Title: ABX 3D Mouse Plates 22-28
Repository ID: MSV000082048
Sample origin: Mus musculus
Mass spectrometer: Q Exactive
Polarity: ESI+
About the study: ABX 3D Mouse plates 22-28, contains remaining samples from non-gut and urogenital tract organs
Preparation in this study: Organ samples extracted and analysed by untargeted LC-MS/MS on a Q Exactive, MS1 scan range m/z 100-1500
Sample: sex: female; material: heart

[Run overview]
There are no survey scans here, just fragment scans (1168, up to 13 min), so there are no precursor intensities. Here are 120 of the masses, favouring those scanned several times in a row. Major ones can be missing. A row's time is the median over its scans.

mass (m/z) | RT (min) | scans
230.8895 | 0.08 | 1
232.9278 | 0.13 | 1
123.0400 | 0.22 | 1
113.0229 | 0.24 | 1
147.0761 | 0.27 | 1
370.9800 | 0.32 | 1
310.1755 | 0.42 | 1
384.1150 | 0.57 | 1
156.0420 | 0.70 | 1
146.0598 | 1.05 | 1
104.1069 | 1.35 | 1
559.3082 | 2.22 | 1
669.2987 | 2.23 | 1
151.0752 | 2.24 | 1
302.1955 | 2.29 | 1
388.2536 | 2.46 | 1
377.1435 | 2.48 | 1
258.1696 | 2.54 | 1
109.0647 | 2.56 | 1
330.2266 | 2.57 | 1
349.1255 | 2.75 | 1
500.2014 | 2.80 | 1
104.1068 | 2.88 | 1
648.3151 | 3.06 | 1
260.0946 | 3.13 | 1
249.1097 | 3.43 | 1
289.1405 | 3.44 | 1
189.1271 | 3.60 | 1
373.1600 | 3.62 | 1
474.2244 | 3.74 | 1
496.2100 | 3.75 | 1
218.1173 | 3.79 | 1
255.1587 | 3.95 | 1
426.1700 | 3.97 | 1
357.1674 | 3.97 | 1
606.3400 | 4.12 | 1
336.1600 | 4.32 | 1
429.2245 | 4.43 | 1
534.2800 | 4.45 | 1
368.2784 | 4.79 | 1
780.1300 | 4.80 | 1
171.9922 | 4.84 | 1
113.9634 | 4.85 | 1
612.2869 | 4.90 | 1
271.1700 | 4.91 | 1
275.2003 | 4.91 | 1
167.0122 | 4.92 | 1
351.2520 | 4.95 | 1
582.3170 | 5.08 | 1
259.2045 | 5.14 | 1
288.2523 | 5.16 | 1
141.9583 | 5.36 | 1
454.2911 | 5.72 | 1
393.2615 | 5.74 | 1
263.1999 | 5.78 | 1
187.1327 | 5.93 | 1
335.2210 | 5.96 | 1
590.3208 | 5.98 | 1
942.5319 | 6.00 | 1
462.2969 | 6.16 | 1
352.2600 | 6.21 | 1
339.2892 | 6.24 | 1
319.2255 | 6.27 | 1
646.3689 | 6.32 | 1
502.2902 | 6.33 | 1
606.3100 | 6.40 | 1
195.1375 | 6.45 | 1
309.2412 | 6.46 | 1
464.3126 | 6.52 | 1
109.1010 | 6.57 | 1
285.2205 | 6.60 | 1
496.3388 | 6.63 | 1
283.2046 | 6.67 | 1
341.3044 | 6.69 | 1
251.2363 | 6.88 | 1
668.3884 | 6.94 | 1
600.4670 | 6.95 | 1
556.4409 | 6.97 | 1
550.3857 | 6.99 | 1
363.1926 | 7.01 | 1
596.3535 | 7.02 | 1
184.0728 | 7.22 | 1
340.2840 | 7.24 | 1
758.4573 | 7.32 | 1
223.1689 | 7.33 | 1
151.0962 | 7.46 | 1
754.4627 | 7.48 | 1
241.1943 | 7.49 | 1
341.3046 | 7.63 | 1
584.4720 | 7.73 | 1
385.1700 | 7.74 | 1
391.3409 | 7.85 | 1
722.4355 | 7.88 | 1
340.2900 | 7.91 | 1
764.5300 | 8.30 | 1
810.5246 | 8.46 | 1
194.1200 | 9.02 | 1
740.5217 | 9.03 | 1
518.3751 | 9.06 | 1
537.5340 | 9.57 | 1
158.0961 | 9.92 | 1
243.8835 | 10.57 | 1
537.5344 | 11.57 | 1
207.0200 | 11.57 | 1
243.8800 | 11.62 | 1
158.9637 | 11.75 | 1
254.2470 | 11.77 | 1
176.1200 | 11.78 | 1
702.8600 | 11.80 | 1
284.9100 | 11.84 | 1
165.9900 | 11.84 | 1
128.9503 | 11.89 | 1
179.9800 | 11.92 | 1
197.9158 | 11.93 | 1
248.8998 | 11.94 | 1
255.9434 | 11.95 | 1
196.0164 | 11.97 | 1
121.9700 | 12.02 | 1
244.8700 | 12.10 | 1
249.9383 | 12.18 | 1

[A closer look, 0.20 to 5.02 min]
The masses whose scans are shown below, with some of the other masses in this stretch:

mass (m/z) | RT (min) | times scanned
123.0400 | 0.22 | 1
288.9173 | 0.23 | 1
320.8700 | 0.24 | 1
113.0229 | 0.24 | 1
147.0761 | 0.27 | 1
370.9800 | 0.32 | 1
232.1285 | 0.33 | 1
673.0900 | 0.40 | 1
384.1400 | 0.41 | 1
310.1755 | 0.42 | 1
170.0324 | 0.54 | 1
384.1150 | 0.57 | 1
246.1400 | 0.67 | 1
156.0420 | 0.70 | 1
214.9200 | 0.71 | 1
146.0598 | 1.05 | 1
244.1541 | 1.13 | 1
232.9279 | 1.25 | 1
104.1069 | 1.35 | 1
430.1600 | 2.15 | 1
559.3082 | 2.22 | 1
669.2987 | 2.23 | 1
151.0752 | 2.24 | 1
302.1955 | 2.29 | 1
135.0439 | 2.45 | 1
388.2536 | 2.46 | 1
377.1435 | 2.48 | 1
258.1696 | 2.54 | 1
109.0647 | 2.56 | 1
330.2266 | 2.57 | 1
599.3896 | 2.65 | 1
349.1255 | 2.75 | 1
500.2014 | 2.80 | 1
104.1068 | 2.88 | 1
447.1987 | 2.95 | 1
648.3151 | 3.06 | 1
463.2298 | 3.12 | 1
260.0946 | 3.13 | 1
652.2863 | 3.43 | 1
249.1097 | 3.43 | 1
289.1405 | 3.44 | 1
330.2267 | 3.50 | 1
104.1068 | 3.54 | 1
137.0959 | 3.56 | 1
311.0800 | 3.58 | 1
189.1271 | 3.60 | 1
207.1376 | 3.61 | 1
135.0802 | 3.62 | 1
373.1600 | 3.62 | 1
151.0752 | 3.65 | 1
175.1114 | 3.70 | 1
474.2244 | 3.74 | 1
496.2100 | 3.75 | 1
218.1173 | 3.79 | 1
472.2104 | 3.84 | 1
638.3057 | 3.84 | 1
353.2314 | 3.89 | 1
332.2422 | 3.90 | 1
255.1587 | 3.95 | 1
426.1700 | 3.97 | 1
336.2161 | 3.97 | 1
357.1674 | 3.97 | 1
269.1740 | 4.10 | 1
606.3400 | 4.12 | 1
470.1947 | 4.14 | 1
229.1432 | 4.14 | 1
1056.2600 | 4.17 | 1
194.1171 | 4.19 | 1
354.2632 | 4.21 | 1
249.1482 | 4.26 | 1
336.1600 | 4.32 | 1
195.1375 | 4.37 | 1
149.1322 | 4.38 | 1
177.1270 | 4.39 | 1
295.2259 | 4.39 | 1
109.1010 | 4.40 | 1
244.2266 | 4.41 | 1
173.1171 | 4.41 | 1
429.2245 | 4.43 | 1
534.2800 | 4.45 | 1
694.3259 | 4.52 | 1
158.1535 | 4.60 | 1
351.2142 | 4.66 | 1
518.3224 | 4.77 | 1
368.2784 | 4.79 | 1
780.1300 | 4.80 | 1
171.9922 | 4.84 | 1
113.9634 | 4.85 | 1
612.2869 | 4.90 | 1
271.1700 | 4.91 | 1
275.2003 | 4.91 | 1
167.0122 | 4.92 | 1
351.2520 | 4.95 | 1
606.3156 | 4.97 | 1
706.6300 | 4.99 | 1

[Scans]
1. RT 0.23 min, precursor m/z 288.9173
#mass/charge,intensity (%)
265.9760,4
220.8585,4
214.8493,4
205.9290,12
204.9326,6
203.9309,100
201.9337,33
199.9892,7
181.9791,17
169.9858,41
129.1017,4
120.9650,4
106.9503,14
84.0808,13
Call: Likely inorganic or metal-containing ion.

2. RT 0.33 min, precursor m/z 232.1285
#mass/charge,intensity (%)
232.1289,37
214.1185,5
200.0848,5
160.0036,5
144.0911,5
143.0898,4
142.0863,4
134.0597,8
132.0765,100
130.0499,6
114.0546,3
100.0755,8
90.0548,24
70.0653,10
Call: Likely formula C9H17N3O4 ([M+H]+, ion C9H18N3O4+). Class: Carboxylic acids and derivatives.
Annotated peaks: 232.1289 C9H18N3O4+ (precursor); 214.1185 C9H16N3O3+ (H2O lost); 134.0597 C8H8NO+; 132.0765 C4H10N3O2+ (C5H8O2 lost); 130.0499 C5H8NO3+ (C4H10N2O lost); 100.0755 C5H10NO+ (C4H8N2O3 lost); 90.0548 C3H8NO2+ (C6H10N2O2 lost); 70.0653 C4H8N+ (C5H10N2O4 lost)

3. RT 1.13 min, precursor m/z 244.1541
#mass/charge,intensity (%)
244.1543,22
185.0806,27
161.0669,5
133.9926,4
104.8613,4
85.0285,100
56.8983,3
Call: Ion formula probably C12H22NO4+.
Annotated peaks: 244.1543 C12H22NO4+ (precursor); 185.0806 C9H13O4+ (C3H9N lost); 85.0285 C4H5O2+ (C8H17NO2 lost)

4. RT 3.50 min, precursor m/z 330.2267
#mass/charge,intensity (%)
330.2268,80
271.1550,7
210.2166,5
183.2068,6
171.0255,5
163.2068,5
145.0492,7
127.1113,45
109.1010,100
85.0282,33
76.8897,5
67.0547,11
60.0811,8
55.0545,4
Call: Ion formula C17H32NO5+; adduct and structure open.
Annotated peaks: 330.2268 C17H32NO5+ (precursor); 145.0492 C6H9O4+ (C11H23NO lost); 127.1113 C8H15O+; 109.1010 C8H13+; 85.0282 C4H5O2+; 67.0547 C5H7+; 60.0811 C3H10N+; 55.0545 C4H7+

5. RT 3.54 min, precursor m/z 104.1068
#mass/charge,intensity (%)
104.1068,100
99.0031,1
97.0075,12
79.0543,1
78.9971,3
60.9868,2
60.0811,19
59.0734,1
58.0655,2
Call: [M]+ of C5H14NO: Choline, C[N+](C)(C)CCO. Class: Organonitrogen compounds.
Annotated peaks: 104.1068 C5H14NO+ (precursor); 60.0811 C3H10N+ protonated trimethylamine; 58.0655 C3H8N+ dimethyliminium
Chance of each structure for C5H14NO [M]+: Choline, C[N+](C)(C)CCO 0.95; something else 0.05

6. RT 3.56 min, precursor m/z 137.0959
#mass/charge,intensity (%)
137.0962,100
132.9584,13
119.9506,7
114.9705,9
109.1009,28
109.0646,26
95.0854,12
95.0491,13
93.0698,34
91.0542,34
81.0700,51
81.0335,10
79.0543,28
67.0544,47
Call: Ion formula C9H13O+; adduct and structure open.
Annotated peaks: 137.0962 C9H13O+ (precursor); 109.1009 C8H13+ (CO lost); 109.0646 C7H9O+ (C2H4 lost); 95.0854 C7H11+ (C2H2O lost); 95.0491 C6H7O+ (C3H6 lost); 93.0698 C7H9+ (C2H4O lost); 91.0542 C7H7+ (C2H6O lost); 81.0700 C6H9+ (C3H4O lost); 81.0335 C5H5O+ (C4H8 lost); 79.0543 C6H7+ (C3H6O lost); 67.0544 C5H7+ (C4H6O lost)

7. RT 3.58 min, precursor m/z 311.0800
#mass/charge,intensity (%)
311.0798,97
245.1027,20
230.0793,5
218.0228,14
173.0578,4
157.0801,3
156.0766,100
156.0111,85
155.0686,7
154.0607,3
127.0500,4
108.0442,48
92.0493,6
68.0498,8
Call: C12H14N4O4S, seen as [M+H]+. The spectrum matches Sulfadimethoxine, COc1cc(NS(=O)(=O)c2ccc(N)cc2)nc(OC)n1 (MSI level 2). Ambiguous: Sulfadoxine (COc1ncnc(NS(=O)(=O)c2ccc(N)cc2)c1OC) fits too. (Benzenoids > Benzene and substituted derivatives).
Annotated peaks: 311.0798 C12H15N4O4S+ (precursor); 245.1027 C12H13N4O2+ (H2O2S lost); 218.0228 C6H8N3O4S+ (C6H7N lost); 156.0766 C6H10N3O2+ (C6H5NO2S lost); 156.0111 C6H6NO2S+ (C6H9N3O2 lost); 154.0607 C6H8N3O2+ (C6H7NO2S lost); 127.0500 C5H7N2O2+ (C7H8N2O2S lost); 108.0442 C6H6NO+; 92.0493 C6H6N+

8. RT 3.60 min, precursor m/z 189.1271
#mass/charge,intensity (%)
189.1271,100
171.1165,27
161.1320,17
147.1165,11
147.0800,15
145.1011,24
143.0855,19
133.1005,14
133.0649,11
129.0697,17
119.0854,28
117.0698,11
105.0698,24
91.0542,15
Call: Level 3: related to the [M+H-2H2O]+ ion of Dihydrojasmonic Acid, CCCCCC1C(=O)CCC1CC(=O)O, with +C (+12.0000 Da). 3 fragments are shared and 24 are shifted. That gives C13H17O+. The formula is firmer than the structure.
Annotated peaks: 189.1271 C13H17O+ (precursor); 171.1165 C13H15+ (H2O lost); 161.1320 C12H17+ (CO lost); 147.1165 C11H15+ (C2H2O lost); 147.0800 C10H11O+ (C3H6 lost); 145.1011 C11H13+ (C2H4O lost); 143.0855 C11H11+ (C2H6O lost); 133.1005 C10H13+ (C3H4O lost); 133.0649 C9H9O+ (C4H8 lost); 129.0697 C10H9+ (C3H8O lost); 119.0854 C9H11+ (C4H6O lost); 117.0698 C9H9+ (C4H8O lost); 105.0698 C8H9+ (C5H8O lost); 91.0542 C7H7+ (C6H10O lost)

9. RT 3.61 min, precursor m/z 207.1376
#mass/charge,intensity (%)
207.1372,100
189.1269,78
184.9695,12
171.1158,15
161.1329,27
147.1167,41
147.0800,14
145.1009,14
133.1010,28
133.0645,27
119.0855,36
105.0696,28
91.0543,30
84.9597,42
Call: Likely formula C13H18O2 ([M+H]+, ion C13H19O2+).
Annotated peaks: 207.1372 C13H19O2+ (precursor); 189.1269 C13H17O+ (H2O lost); 171.1158 C13H15+ (2 H2O lost); 161.1329 C12H17+ (CH2O2 lost); 147.1167 C11H15+ (C2H4O2 lost); 147.0800 C10H11O+ (C3H8O lost); 145.1009 C11H13+ (C2H6O2 lost); 133.1010 C10H13+ (C3H6O2 lost); 133.0645 C9H9O+ (C4H10O lost); 119.0855 C9H11+ (C4H8O2 lost); 105.0696 C8H9+ (C5H10O2 lost); 91.0543 C7H7+ (C6H12O2 lost)
Chance of each structure for C13H18O2 [M+H]+: 5-[2-(2-bicyclo[2.2.1]hept-3-enyl)ethyl]oxolan-2-one, O=C1CCC(CCC2C=C3CCC2C3)O1 0.04; CC1=CC23OC(=O)CC2CCCC3CC1 0.04; spiro[adamantane-2,5'-oxolane]-2'-one, O=C1CCC2(O1)C1CC3CC(C1)CC2C3 0.04; something else 0.88

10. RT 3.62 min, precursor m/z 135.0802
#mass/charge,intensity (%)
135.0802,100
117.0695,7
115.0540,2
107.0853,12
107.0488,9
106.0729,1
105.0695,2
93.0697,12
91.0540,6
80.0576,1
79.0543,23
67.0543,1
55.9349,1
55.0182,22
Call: Ion formula C9H11O+; adduct and structure open.
Annotated peaks: 135.0802 C9H11O+ (precursor); 117.0695 C9H9+ (H2O lost); 107.0853 C8H11+ (CO lost); 107.0488 C7H7O+ (C2H4 lost); 105.0695 C8H9+ (CH2O lost); 93.0697 C7H9+ (C2H2O lost); 91.0540 C7H7+ (C2H4O lost); 79.0543 C6H7+ (C3H4O lost); 67.0543 C5H7+ (C4H4O lost); 55.0182 C3H3O+ (C6H8 lost)

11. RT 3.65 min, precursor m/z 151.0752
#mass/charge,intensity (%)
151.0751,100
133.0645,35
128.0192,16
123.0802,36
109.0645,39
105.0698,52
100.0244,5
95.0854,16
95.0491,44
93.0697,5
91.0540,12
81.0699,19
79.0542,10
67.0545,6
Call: Ion formula C9H11O2+; adduct and structure open.
Annotated peaks: 151.0751 C9H11O2+ (precursor); 133.0645 C9H9O+ (H2O lost); 123.0802 C8H11O+ (CO lost); 109.0645 C7H9O+ (C2H2O lost); 105.0698 C8H9+ (CH2O2 lost); 95.0854 C7H11+ (C2O2 lost); 95.0491 C6H7O+ (C3H4O lost); 93.0697 C7H9+ (C2H2O2 lost); 91.0540 C7H7+ (C2H4O2 lost); 81.0699 C6H9+ (C3H2O2 lost); 79.0542 C6H7+ (C3H4O2 lost); 67.0545 C5H7+ (C4H4O2 lost)

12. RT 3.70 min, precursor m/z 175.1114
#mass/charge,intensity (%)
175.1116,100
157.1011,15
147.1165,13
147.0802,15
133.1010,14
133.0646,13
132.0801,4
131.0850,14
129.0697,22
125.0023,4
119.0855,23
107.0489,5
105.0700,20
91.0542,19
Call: Ion formula C12H15O+; adduct and structure open.
Annotated peaks: 175.1116 C12H15O+ (precursor); 157.1011 C12H13+ (H2O lost); 147.1165 C11H15+ (CO lost); 147.0802 C10H11O+ (C2H4 lost); 133.1010 C10H13+ (C2H2O lost); 133.0646 C9H9O+ (C3H6 lost); 131.0850 C10H11+ (C2H4O lost); 129.0697 C10H9+ (C2H6O lost); 119.0855 C9H11+ (C3H4O lost); 107.0489 C7H7O+ (C5H8 lost); 105.0700 C8H9+ (C4H6O lost); 91.0542 C7H7+ (C5H8O lost)

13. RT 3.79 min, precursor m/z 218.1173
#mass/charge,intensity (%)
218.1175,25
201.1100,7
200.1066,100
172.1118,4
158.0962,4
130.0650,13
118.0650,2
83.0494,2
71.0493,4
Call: Likely formula C13H15NO2 ([M+H]+, ion C13H16NO2+).
Annotated peaks: 218.1175 C13H16NO2+ (precursor); 200.1066 C13H14NO+ (H2O lost); 172.1118 C12H14N+ (CH2O2 lost); 158.0962 C11H12N+ (C2H4O2 lost); 130.0650 C9H8N+ (C4H8O2 lost); 71.0493 C4H7O+ (C9H9NO lost)
Chance of each structure for C13H15NO2 [M+H]+: 4-(1H-indol-3-yl)-3-methylbutanoic acid, CC(CC(=O)O)Cc1c[nH]c2ccccc12 0.15; 1-hydroxy-1-(1H-indol-3-yl)-3-methylbutan-2-one, CC(C)C(=O)C(O)c1c[nH]c2ccccc12 0.11; something else 0.74

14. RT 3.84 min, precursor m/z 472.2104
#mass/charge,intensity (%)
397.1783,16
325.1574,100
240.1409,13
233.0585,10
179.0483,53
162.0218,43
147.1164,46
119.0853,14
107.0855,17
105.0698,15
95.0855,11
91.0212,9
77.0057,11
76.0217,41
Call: Likely formula C21H33N3O7S ([M+H]+, ion C21H34N3O7S+). Class: Carboxylic acids and derivatives.
Annotated peaks: 397.1783 C19H29N2O5S+ (C2H5NO2 lost); 325.1574 C16H25N2O3S+ (C5H9NO4 lost); 240.1409 C13H22NOS+; 162.0218 C5H8NO3S+; 147.1164 C11H15+; 119.0853 C9H11+; 107.0855 C8H11+; 105.0698 C8H9+; 95.0855 C7H11+; 91.0212 C3H7OS+; 77.0057 C2H5OS+; 76.0217 C2H6NS+

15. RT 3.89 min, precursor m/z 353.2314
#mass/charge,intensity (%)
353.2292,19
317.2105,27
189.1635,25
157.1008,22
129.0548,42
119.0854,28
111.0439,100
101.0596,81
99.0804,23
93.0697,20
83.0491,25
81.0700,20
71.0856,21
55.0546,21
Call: Ion formula C20H33O5+; adduct and structure open.
Annotated peaks: 353.2292 C20H33O5+ (precursor); 317.2105 C20H29O3+ (2 H2O lost); 189.1635 C14H21+ (C6H12O5 lost); 157.1008 C12H13+; 129.0548 C6H9O3+; 119.0854 C9H11+; 111.0439 C6H7O2+; 101.0596 C5H9O2+; 99.0804 C6H11O+; 93.0697 C7H9+; 83.0491 C5H7O+; 81.0700 C6H9+; 71.0856 C5H11+; 55.0546 C4H7+

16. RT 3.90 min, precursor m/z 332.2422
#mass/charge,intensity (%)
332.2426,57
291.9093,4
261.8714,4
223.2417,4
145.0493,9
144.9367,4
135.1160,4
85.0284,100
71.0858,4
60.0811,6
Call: acylcarnitine; CAR 10:0;O; C17H33NO5; [M+H]+.
Annotated peaks: 332.2426 C17H34NO5+ (precursor); 145.0493 C6H9O4+ (C11H25NO lost); 135.1160 C10H15+; 85.0284 C4H5O2+; 60.0811 C3H10N+

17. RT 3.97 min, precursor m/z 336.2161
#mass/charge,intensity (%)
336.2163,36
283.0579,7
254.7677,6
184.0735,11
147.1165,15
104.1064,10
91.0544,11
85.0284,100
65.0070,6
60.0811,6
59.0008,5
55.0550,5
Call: Ion formula C19H30NO4+; adduct and structure open. Class: Fatty Acyls.
Annotated peaks: 336.2163 C19H30NO4+ (precursor); 147.1165 C11H15+ (C8H15NO4 lost); 104.1064 C5H14NO+; 91.0544 C7H7+; 85.0284 C4H5O2+; 60.0811 C3H10N+; 55.0550 C4H7+

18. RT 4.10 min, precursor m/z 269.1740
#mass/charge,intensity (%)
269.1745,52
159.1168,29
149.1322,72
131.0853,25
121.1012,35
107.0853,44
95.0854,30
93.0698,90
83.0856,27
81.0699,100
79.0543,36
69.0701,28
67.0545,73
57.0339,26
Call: Ion formula C15H25O4+; adduct and structure open.
Annotated peaks: 269.1745 C15H25O4+ (precursor); 159.1168 C12H15+; 149.1322 C11H17+ (C4H8O4 lost); 131.0853 C10H11+; 121.1012 C9H13+ (C6H12O4 lost); 107.0853 C8H11+ (C7H14O4 lost); 95.0854 C7H11+ (C8H14O4 lost); 93.0698 C7H9+ (C8H16O4 lost); 83.0856 C6H11+ (C9H14O4 lost); 81.0699 C6H9+ (C9H16O4 lost); 79.0543 C6H7+ (C9H18O4 lost); 69.0701 C5H9+; 67.0545 C5H7+; 57.0339 C3H5O+

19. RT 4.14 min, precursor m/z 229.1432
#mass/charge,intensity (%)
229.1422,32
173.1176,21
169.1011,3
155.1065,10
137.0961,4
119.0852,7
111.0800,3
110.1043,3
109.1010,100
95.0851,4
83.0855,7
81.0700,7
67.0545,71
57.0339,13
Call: Likely formula C12H20O4 ([M+H]+, ion C12H21O4+).
Annotated peaks: 229.1422 C12H21O4+ (precursor); 173.1176 C9H17O3+ (C3H4O lost); 155.1065 C9H15O2+ (C3H6O2 lost); 119.0852 C9H11+; 109.1010 C8H13+ (C4H8O4 lost); 83.0855 C6H11+ (C6H10O4 lost); 81.0700 C6H9+ (C6H12O4 lost); 67.0545 C5H7+ (C7H14O4 lost); 57.0339 C3H5O+ (C9H16O3 lost)

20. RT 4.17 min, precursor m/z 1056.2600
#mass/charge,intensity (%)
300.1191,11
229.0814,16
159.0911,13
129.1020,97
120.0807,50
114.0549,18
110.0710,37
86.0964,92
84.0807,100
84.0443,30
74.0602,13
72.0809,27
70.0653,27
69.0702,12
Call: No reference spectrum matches. No formula scored well. Small ions: 159.0911 C10H11N2+, 129.1020 C6H13N2O+, 120.0807 C8H10N+, 114.0549 C5H8NO2+, 110.0710 C5H8N3+, 86.0964 C5H12N+, 84.0807 C5H10N+, 84.0443 C4H6NO+, 74.0602 C3H8NO+, 72.0809 C4H10N+, 70.0653 C4H8N+, 69.0702 C5H9+. Possible markers: 120.0807 (phenylalanine immonium), 110.0710 (histidine immonium), 86.0964 (leucine or isoleucine immonium).

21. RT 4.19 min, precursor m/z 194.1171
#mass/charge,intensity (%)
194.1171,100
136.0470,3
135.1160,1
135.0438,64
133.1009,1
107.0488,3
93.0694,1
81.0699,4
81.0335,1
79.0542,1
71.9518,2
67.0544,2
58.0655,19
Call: Ion formula C11H16NO2+; adduct and structure open.
Annotated peaks: 194.1171 C11H16NO2+ (precursor); 135.0438 C8H7O2+ (C3H9N lost); 107.0488 C7H7O+ (C4H9NO lost); 81.0699 C6H9+ (C5H7NO2 lost); 58.0655 C3H8N+ (C8H8O2 lost)

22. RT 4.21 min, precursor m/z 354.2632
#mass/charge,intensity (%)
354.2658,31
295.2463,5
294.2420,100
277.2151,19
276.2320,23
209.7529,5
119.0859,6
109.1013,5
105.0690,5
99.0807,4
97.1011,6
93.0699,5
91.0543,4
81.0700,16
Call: Ion formula C20H36NO4+; adduct and structure open.
Annotated peaks: 354.2658 C20H36NO4+ (precursor); 294.2420 C18H32NO2+ (C2H4O2 lost); 277.2151 C18H29O2+ (C2H7NO2 lost); 276.2320 C18H30NO+ (C2H6O3 lost); 119.0859 C9H11+; 109.1013 C8H13+; 105.0690 C8H9+; 99.0807 C6H11O+; 97.1011 C7H13+; 93.0699 C7H9+; 91.0543 C7H7+; 81.0700 C6H9+

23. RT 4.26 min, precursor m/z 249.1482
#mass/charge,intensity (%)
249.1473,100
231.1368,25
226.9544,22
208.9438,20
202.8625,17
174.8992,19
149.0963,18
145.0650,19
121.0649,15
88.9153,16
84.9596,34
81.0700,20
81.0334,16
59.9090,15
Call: Ion formula probably C15H21O3+.

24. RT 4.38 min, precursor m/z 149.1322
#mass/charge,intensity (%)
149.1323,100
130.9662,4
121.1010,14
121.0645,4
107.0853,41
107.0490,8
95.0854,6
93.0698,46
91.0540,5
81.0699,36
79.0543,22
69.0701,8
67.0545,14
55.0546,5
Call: Ion formula C11H17+; adduct and structure open.
Annotated peaks: 149.1323 C11H17+ (precursor); 121.1010 C9H13+ (C2H4 lost); 107.0853 C8H11+ (C3H6 lost); 95.0854 C7H11+ (C4H6 lost); 93.0698 C7H9+ (C4H8 lost); 91.0540 C7H7+ (C4H10 lost); 81.0699 C6H9+ (C5H8 lost); 79.0543 C6H7+ (C5H10 lost); 69.0701 C5H9+ (C6H8 lost); 67.0545 C5H7+ (C6H10 lost); 55.0546 C4H7+ (C7H10 lost)

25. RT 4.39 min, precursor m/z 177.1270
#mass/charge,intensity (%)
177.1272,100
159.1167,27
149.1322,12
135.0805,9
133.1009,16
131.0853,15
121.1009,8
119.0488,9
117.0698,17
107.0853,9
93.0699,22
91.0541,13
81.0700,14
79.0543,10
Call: Ion formula C12H17O+; adduct and structure open.
Annotated peaks: 177.1272 C12H17O+ (precursor); 159.1167 C12H15+ (H2O lost); 149.1322 C11H17+ (CO lost); 135.0805 C9H11O+ (C3H6 lost); 133.1009 C10H13+ (C2H4O lost); 131.0853 C10H11+ (C2H6O lost); 121.1009 C9H13+ (C3H4O lost); 119.0488 C8H7O+ (C4H10 lost); 117.0698 C9H9+ (C3H8O lost); 107.0853 C8H11+ (C4H6O lost); 93.0699 C7H9+ (C5H8O lost); 91.0541 C7H7+ (C5H10O lost); 81.0700 C6H9+ (C6H8O lost); 79.0543 C6H7+ (C6H10O lost)

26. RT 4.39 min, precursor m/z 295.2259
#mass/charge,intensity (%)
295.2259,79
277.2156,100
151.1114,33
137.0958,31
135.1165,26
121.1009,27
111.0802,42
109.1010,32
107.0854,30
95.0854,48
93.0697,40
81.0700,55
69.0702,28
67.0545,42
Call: Ion formula C18H31O3+; adduct and structure open.
Annotated peaks: 295.2259 C18H31O3+ (precursor); 277.2156 C18H29O2+ (H2O lost); 151.1114 C10H15O+ (C8H16O2 lost); 137.0958 C9H13O+ (C9H18O2 lost); 135.1165 C10H15+ (C8H16O3 lost); 121.1009 C9H13+ (C9H18O3 lost); 111.0802 C7H11O+ (C11H20O2 lost); 109.1010 C8H13+ (C10H18O3 lost); 107.0854 C8H11+ (C10H20O3 lost); 95.0854 C7H11+; 93.0697 C7H9+; 81.0700 C6H9+; 69.0702 C5H9+; 67.0545 C5H7+

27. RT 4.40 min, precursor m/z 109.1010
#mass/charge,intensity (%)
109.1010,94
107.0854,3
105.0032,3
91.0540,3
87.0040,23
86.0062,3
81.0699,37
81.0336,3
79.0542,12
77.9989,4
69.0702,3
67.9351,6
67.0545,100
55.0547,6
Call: Ion formula C8H13+; adduct and structure open.
Annotated peaks: 109.1010 C8H13+ (precursor); 81.0699 C6H9+ (C2H4 lost); 79.0542 C6H7+ (C2H6 lost); 67.0545 C5H7+ (C3H6 lost); 55.0547 C4H7+ (C4H6 lost)

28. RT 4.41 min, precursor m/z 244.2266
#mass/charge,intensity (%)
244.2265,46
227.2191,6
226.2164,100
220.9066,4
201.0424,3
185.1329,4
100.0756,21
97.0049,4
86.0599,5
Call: Likely formula C14H29NO2 ([M+H]+, ion C14H30NO2+).
Annotated peaks: 244.2265 C14H30NO2+ (precursor); 226.2164 C14H28NO+ (H2O lost); 100.0756 C5H10NO+ (C9H20O lost); 86.0599 C4H8NO+ (C10H22O lost)

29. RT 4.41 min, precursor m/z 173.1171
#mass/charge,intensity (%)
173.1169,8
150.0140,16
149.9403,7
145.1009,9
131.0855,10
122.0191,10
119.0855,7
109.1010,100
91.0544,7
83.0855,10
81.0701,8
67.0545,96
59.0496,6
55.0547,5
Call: Ion formula C9H17O3+; adduct and structure open.
Annotated peaks: 173.1169 C9H17O3+ (precursor); 119.0855 C9H11+ (3 H2O lost); 109.1010 C8H13+ (CH2O2 + H2O lost); 91.0544 C7H7+; 83.0855 C6H11+ (C3H6O3 lost); 81.0701 C6H9+ (C3H8O3 lost); 67.0545 C5H7+ (C4H10O3 lost); 59.0496 C3H7O+ (C6H10O2 lost); 55.0547 C4H7+ (C5H10O3 lost)

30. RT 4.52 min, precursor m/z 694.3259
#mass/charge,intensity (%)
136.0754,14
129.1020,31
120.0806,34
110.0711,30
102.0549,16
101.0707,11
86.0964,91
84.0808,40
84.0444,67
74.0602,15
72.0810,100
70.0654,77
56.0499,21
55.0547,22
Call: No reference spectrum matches. No formula scored well. Small ions: 136.0754 C8H10NO+, 129.1020 C6H13N2O+, 120.0806 C8H10N+, 110.0711 C5H8N3+, 102.0549 C4H8NO2+, 101.0707 C4H9N2O+, 86.0964 C5H12N+, 84.0808 C5H10N+, 84.0444 C4H6NO+, 74.0602 C3H8NO+, 72.0810 C4H10N+, 70.0654 C4H8N+, 56.0499 C3H6N+, 55.0547 C4H7+. Possible markers: 120.0806 (phenylalanine immonium), 110.0711 (histidine immonium), 84.0808 (lysine or pipecolate immonium).

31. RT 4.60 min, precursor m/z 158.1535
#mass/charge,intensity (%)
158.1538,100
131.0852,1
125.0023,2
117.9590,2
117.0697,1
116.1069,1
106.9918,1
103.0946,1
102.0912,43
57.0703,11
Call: Likely formula C9H19NO ([M+H]+, ion C9H20NO+).
Annotated peaks: 158.1538 C9H20NO+ (precursor); 102.0912 C5H12NO+ (C4H8 lost); 57.0703 C4H9+ (C5H11NO lost)

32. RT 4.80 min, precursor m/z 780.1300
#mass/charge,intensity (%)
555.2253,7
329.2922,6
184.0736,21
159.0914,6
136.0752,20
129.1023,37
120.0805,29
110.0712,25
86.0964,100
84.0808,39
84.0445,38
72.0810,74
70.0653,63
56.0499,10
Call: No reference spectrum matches. No formula scored well. Small ions: 159.0914 C10H11N2+, 136.0752 C8H10NO+, 129.1023 C6H13N2O+, 120.0805 C8H10N+, 110.0712 C5H8N3+, 86.0964 C5H12N+, 84.0808 C5H10N+, 84.0445 C4H6NO+, 72.0810 C4H10N+, 70.0653 C4H8N+, 56.0499 C3H6N+. Possible markers: 136.0752 (tyrosine immonium), 120.0805 (phenylalanine immonium), 110.0712 (histidine immonium).

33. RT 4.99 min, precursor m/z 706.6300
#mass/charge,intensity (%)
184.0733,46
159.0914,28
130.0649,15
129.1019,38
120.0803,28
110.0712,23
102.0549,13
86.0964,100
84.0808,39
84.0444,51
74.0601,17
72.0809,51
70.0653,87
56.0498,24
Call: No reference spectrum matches. No formula scored well. Small ions: 159.0914 C10H11N2+, 130.0649 C9H8N+, 129.1019 C6H13N2O+, 120.0803 C8H10N+, 110.0712 C5H8N3+, 102.0549 C4H8NO2+, 86.0964 C5H12N+, 84.0808 C5H10N+, 84.0444 C4H6NO+, 74.0601 C3H8NO+, 72.0809 C4H10N+, 70.0653 C4H8N+, 56.0498 C3H6N+. Possible markers: 159.0914 (tryptophan immonium), 130.0649 (indole methylene), 120.0803 (phenylalanine immonium).

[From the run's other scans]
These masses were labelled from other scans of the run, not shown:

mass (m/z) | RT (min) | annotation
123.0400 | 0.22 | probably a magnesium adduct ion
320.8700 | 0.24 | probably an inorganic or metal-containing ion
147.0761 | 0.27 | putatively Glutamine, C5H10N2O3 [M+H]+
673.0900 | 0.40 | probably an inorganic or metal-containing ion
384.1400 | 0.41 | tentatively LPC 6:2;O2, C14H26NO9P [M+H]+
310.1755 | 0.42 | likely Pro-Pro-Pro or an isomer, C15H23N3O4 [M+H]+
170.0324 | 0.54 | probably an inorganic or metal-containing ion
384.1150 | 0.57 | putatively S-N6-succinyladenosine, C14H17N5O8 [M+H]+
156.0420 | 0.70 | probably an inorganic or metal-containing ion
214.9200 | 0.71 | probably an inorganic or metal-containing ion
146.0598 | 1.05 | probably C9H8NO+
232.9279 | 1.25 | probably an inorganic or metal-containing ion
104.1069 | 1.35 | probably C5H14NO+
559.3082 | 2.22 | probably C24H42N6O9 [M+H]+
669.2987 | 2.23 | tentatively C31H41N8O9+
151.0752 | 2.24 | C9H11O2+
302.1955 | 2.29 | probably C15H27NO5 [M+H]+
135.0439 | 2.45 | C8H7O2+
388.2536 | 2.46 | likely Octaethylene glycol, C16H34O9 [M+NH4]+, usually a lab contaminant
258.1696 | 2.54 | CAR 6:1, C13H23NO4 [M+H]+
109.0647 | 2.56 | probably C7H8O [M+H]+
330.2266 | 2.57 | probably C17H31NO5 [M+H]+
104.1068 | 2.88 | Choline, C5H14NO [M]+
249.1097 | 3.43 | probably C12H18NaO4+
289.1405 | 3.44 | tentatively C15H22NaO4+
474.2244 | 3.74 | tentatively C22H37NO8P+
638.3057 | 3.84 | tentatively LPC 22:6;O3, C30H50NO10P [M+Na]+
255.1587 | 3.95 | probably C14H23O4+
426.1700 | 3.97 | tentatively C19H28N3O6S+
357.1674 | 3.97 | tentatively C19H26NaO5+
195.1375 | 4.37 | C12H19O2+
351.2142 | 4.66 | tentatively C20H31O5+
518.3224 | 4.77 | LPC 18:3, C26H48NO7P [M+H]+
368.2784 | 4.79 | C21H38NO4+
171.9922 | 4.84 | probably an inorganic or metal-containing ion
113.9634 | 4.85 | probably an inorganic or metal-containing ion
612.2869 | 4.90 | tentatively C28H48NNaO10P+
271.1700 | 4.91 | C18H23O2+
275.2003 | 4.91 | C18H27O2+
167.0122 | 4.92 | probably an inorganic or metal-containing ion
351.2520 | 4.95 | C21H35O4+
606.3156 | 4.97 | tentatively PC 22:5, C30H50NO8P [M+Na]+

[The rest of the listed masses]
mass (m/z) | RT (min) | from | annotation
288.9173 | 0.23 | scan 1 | probably an inorganic or metal-containing ion
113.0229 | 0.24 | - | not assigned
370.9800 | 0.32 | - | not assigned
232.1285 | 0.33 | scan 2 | probably C9H17N3O4 [M+H]+
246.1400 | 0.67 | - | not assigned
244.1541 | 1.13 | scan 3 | tentatively C12H22NO4+
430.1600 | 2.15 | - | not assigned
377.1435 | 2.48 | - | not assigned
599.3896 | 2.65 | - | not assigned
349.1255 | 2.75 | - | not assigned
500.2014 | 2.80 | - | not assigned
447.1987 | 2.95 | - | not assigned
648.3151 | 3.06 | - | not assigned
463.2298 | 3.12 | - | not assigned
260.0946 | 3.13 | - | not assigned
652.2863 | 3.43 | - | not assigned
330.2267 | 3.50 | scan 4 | C17H32NO5+
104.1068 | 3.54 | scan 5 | Choline, C5H14NO [M]+
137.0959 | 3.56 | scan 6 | C9H13O+
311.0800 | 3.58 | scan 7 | putatively Sulfadimethoxine or an isomer, C12H14N4O4S [M+H]+, often an added standard
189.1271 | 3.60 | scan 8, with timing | probably [M+H-H2O]+ of the molecule that gives 207.1376 (C13H18O2)
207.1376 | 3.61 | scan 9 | probably C13H18O2 [M+H]+
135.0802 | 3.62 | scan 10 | C9H11O+
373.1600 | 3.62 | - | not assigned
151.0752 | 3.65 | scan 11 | C9H11O2+
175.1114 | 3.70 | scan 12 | C12H15O+
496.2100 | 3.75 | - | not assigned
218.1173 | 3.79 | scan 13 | probably C13H15NO2 [M+H]+
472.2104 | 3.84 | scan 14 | probably C21H33N3O7S [M+H]+
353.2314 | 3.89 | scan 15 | C20H33O5+
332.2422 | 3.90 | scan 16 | CAR 10:0;O, C17H33NO5 [M+H]+
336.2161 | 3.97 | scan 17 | C19H30NO4+
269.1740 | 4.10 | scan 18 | C15H25O4+
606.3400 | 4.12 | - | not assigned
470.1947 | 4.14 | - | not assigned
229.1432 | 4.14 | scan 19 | probably C12H20O4 [M+H]+
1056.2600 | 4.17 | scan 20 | not assigned
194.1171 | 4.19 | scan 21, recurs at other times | C11H16NO2+ (perhaps background, or a peak's tail)
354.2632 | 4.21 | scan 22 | C20H36NO4+
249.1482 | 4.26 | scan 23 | tentatively C15H21O3+
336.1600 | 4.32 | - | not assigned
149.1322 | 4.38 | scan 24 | C11H17+
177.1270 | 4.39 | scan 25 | C12H17O+
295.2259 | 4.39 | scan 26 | C18H31O3+
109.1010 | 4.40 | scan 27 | C8H13+
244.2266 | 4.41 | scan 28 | probably C14H29NO2 [M+H]+
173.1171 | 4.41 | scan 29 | C9H17O3+
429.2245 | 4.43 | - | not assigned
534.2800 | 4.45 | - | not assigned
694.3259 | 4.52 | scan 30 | not assigned
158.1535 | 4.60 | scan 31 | probably C9H19NO [M+H]+
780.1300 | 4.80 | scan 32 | not assigned
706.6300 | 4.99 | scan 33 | not assigned

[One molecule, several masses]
- At 3.61 min, 2 masses probably come from one molecule, C13H18O2: 207.1376 [M+H]+ and 189.1271 [M+H-H2O]+.